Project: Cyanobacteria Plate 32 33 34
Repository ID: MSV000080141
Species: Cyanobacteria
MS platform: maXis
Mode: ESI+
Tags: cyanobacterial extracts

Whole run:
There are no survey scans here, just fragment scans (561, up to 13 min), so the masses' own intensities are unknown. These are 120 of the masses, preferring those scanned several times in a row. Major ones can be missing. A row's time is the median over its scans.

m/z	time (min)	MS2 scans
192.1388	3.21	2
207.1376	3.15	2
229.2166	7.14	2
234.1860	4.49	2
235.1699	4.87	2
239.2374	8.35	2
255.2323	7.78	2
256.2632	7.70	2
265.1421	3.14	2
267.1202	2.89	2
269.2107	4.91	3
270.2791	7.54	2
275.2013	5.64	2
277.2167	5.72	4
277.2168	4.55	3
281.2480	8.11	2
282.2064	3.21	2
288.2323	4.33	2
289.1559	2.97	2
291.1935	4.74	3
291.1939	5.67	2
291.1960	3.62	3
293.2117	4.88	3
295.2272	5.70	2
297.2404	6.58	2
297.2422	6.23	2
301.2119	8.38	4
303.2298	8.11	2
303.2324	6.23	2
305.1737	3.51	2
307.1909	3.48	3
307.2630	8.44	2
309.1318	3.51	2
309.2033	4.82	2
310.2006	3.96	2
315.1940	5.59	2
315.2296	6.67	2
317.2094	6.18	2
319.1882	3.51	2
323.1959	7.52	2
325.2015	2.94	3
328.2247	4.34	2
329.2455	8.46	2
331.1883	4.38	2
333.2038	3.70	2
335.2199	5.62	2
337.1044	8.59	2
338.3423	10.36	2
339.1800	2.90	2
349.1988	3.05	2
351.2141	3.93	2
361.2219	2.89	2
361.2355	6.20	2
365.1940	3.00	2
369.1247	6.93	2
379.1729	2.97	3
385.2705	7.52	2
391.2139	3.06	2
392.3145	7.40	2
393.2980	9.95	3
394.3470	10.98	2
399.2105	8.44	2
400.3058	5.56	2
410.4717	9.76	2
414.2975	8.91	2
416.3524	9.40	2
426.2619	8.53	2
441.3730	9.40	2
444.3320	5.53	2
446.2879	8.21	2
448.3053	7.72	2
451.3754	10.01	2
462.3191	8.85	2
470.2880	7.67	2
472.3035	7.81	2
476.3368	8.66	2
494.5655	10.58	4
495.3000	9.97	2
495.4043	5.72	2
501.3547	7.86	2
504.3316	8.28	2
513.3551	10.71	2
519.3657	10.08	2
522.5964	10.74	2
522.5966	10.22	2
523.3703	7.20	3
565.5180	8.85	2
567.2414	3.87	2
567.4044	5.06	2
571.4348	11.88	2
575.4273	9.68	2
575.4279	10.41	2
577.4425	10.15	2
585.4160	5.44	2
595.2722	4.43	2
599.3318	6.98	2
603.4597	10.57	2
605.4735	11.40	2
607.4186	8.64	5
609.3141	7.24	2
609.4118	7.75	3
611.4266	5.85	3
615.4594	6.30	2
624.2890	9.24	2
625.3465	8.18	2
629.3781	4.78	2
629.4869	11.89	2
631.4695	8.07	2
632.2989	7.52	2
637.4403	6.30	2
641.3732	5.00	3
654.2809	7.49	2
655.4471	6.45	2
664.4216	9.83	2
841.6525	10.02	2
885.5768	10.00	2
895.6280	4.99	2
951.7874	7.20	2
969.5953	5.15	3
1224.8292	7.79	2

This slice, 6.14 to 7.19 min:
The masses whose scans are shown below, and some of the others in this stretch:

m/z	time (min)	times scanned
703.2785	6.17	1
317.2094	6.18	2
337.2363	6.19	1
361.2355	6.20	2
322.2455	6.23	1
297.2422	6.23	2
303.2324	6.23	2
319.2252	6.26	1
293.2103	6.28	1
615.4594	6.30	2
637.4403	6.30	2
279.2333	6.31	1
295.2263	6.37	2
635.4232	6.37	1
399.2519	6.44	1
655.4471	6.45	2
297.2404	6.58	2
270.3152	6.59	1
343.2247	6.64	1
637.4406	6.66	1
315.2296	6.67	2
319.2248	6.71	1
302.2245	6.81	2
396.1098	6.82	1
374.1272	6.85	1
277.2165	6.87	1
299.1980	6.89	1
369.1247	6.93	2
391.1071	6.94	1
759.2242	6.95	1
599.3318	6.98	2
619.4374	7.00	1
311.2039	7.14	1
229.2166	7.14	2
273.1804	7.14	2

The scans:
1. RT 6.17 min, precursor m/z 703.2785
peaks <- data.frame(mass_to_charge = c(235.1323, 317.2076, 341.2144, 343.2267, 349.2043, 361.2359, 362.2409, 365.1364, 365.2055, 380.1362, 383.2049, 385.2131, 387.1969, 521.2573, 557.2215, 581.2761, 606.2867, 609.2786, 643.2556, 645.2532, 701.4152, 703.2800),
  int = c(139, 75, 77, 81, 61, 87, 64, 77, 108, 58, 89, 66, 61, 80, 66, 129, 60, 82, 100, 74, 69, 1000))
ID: Mass differences fit C2H4O2 to 643.2556, C6H10O4 to 557.2215. Best ion formula, uncertain: C30H48NaO17+. Estimated probability 0.57.

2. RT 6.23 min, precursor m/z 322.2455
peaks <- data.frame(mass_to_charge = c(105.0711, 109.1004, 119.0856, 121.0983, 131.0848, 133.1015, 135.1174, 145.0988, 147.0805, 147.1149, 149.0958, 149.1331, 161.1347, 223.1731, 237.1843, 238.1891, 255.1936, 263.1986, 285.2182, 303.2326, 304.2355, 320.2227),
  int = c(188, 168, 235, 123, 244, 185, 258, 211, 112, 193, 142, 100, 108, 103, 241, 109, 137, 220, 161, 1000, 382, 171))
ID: Fragments with one fitting formula: 119.0856 C9H11+, 109.1004 C8H13+.

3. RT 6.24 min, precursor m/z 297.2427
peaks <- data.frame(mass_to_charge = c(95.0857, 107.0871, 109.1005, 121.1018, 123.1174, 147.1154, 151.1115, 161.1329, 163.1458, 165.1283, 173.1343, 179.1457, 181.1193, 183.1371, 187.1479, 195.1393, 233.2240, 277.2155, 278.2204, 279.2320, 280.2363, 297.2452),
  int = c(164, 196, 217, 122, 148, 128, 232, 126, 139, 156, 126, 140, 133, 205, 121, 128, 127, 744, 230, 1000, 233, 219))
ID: The ion is C18H33O3+. Estimated probability 1.00.

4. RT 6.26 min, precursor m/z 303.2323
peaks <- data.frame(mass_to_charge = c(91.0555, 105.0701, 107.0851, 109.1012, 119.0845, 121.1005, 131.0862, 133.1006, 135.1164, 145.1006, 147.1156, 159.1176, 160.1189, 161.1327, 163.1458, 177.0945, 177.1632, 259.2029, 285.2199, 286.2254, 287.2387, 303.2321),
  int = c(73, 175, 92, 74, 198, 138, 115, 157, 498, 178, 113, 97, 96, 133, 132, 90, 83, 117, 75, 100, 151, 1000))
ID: The ion is C20H31O2+. Estimated probability 1.00.

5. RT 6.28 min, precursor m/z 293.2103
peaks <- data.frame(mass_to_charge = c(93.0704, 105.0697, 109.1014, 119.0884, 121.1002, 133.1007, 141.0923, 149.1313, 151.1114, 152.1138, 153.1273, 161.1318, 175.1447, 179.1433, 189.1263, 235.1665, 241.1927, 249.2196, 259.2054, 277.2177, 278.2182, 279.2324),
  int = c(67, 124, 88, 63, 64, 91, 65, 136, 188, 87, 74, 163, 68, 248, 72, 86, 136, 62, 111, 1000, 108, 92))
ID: Assigned ions: 179.1433 C12H19O+, 151.1114 C10H15O+. Best ion formula, uncertain: C18H29O3+.

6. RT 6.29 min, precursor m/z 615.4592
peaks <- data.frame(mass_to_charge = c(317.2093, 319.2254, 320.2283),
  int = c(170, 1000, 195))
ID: The ion is C36H64NaO6+. Estimated probability 0.90.

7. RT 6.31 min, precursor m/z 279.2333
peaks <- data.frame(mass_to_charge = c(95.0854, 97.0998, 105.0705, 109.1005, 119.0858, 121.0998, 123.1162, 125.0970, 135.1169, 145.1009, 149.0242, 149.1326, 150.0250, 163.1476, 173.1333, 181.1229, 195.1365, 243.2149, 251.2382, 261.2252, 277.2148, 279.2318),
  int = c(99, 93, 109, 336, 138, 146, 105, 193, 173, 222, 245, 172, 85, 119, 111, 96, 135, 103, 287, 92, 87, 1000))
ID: Assigned ions: 251.2382 C17H31O+, 109.1005 C8H13+. The ion is C18H31O2+. Estimated probability 1.00.

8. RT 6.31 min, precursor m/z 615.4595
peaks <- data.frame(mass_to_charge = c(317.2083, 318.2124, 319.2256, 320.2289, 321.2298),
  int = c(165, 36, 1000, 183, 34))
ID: The ion is C36H64NaO6+. Estimated probability 0.90.

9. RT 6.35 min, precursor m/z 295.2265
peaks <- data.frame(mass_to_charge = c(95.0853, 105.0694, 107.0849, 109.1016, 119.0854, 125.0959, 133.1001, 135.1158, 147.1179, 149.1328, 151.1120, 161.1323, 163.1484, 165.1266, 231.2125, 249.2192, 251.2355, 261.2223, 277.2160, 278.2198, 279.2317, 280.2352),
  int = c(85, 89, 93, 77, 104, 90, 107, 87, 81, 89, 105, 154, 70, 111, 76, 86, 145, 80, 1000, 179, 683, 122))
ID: The ion is C18H31O3+. Estimated probability 1.00.

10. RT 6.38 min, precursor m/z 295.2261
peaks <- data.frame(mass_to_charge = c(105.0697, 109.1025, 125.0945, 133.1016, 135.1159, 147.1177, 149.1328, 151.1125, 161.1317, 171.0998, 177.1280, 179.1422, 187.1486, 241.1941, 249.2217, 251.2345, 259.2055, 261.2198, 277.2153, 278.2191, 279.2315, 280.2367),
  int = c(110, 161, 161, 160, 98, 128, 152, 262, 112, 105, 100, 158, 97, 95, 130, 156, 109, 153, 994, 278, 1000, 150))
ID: Mass differences fit H2O to 277.2153, 2 H2O to 259.2055, CO2 to 251.2345. Peaks explained: 277.2153 C18H29O2+, 249.2217 C17H29O+, 179.1422 C12H19O+, 151.1125 C10H15O+, 149.1328 C11H17+, 133.1016 C10H13+. The ion is C18H31O3+. Estimated probability 0.99.

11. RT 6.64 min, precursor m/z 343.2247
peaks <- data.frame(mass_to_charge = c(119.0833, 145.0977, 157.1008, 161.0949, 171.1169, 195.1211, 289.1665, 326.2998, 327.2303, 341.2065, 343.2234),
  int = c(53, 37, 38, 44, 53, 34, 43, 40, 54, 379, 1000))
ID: Assigned product ions: 171.1169 C13H15+, 161.0949 C11H13O+, 157.1008 C12H13+. Ion C20H32NaO3+, likely [M+Na]+ of C20H32O3; structure open.

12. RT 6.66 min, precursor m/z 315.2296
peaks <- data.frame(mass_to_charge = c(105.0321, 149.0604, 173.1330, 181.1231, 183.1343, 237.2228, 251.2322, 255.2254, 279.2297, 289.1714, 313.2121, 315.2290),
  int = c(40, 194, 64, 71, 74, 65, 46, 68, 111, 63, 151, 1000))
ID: Fragment formulas: 183.1343 C9H20NaO2+, 181.1231 C11H17O2+, 173.1330 C13H17+, 105.0321 C5H6NaO+. Ion C19H32NaO2+, likely [M+Na]+ of C19H32O2; structure open.

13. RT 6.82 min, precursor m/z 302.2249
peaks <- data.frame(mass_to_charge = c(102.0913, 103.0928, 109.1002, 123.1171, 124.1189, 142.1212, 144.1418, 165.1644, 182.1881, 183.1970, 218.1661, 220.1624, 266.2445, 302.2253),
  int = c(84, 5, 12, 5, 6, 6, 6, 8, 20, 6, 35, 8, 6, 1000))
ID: Fragments with one fitting formula: 165.1644 C12H21+, 123.1171 C9H15+. Ranked ion formulas (unconfirmed): C16H33NO2P+ 0.52. The first would be C16H32NO2P as [M+H]+.

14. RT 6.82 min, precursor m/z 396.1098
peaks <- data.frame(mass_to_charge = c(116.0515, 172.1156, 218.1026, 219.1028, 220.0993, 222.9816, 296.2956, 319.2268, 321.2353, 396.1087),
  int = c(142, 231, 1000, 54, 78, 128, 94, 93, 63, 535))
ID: Ion C17H27NNaO2S3+, likely [M+Na]+ of C17H27NO2S3; structure open. Estimated probability 0.78.
Candidates for C17H27NO2S3 [M+Na]+, with the chance of each:
CCCCN(CCCC)C(=S)SCS(=O)(=O)c1ccc(C)cc1 (in silico) 18%
something else 82%

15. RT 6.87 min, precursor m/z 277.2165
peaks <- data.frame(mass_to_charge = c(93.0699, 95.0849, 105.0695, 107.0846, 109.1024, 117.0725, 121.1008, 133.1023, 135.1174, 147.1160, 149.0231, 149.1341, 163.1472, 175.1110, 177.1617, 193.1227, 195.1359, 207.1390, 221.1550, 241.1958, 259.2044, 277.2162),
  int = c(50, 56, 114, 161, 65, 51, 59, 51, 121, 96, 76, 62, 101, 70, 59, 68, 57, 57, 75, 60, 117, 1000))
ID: The ion is C18H29O2+. Estimated probability 1.00. Likely class: Fatty Acyls.

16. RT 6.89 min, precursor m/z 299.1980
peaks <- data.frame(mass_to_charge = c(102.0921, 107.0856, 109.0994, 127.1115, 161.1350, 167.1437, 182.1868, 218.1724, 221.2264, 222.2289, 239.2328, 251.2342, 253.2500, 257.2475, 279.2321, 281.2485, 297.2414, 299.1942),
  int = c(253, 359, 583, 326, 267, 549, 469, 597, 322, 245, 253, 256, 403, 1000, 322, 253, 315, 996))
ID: Fragments with one fitting formula: 167.1437 C11H19O+, 107.0856 C8H11+, 102.0921 C5H12NO+.

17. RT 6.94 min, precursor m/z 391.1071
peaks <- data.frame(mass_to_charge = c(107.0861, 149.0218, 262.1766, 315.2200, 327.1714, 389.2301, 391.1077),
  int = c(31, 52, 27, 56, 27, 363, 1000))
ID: The ion is C21H21NaO4P+. Another ion of the same compound would help confirm this.

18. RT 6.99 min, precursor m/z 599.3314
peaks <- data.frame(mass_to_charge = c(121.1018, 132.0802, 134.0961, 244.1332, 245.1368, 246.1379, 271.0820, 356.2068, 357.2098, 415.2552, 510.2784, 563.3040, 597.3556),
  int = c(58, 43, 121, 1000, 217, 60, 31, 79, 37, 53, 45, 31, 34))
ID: Fragments with one fitting formula: 134.0961 C9H12N+, 121.1018 C9H13+.

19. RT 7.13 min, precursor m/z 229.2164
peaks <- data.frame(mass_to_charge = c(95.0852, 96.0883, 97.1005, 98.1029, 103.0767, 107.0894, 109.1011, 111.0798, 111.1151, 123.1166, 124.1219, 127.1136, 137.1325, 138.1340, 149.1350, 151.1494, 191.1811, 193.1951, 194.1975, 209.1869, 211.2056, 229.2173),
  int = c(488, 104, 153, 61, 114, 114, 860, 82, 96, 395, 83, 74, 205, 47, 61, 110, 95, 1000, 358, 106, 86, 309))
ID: Ion C14H29O2+, likely [M+H]+ of C14H28O2; structure open. Estimated probability 0.96.

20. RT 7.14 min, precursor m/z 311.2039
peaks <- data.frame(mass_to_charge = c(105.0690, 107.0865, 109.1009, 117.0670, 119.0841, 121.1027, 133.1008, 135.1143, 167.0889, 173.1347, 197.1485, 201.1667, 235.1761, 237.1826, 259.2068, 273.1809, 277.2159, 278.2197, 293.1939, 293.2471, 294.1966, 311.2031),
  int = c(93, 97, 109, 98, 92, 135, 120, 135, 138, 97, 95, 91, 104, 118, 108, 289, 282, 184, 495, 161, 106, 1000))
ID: Mass differences fit H2O to 293.1939, H2S to 277.2159. Best ion formula, uncertain: C18H31O2S+.

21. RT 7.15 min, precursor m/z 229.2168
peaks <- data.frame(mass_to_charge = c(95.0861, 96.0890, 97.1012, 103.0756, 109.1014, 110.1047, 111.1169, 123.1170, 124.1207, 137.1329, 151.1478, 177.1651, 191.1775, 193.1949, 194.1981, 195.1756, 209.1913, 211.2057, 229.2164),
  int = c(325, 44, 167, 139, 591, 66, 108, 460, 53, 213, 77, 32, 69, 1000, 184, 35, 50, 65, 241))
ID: The ion is C14H29O2+. Estimated probability 1.00.

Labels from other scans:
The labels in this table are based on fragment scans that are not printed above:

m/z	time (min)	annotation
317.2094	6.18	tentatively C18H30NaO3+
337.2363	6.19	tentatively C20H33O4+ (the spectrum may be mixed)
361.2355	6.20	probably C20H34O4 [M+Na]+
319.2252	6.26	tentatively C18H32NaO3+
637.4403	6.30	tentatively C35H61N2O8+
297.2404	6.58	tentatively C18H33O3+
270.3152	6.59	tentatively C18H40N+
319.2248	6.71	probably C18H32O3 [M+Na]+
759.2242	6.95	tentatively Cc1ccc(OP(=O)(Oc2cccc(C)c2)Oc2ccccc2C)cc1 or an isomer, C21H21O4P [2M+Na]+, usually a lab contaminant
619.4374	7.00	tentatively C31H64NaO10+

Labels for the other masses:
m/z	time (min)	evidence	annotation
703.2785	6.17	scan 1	tentatively C30H48NaO17+
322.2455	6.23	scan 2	unknown
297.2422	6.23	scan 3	C18H33O3+
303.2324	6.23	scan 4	C20H31O2+
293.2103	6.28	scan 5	tentatively C18H29O3+
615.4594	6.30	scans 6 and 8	C36H64NaO6+
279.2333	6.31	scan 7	C18H31O2+
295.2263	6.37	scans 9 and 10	C18H31O3+
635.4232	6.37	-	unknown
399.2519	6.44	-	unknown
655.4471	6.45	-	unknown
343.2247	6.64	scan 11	probably C20H32O3 [M+Na]+
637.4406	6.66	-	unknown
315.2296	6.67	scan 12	probably C19H32O2 [M+Na]+
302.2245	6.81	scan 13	unknown
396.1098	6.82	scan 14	probably C17H27NO2S3 [M+Na]+
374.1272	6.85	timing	probably [M+H]+ of the molecule that gives 396.1098 (C17H27NO2S3)
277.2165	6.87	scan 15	C18H29O2+
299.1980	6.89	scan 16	unknown
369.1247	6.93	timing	probably [M+H]+ of the molecule that gives 759.2242 (tentatively Cc1ccc(OP(=O)(Oc2cccc(C)c2)Oc2ccccc2C)cc1 or an isomer), usually a lab contaminant
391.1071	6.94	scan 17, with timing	probably [M+Na]+ of the molecule that gives 759.2242 (tentatively Cc1ccc(OP(=O)(Oc2cccc(C)c2)Oc2ccccc2C)cc1 or an isomer), usually a lab contaminant
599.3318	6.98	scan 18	unknown
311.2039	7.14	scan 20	tentatively C18H31O2S+
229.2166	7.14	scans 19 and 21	probably C14H28O2 [M+H]+
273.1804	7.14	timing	probably [M+2Na-H]+ of the molecule that gives 229.2166 (C14H28O2)

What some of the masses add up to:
- At 6.82 min, 2 masses probably come from one molecule, C17H27NO2S3: 396.1098 [M+Na]+ and 374.1272 [M+H]+.
- At 6.95 min, 3 masses probably come from one molecule, tentatively Cc1ccc(OP(=O)(Oc2cccc(C)c2)Oc2ccccc2C)cc1 or an isomer (C21H21O4P), usually a lab contaminant: 759.2242 [2M+Na]+, 369.1247 [M+H]+ and 391.1071 [M+Na]+.
- At 7.14 min, 2 masses probably come from one molecule, C14H28O2: 229.2166 [M+H]+ and 273.1804 [M+2Na-H]+.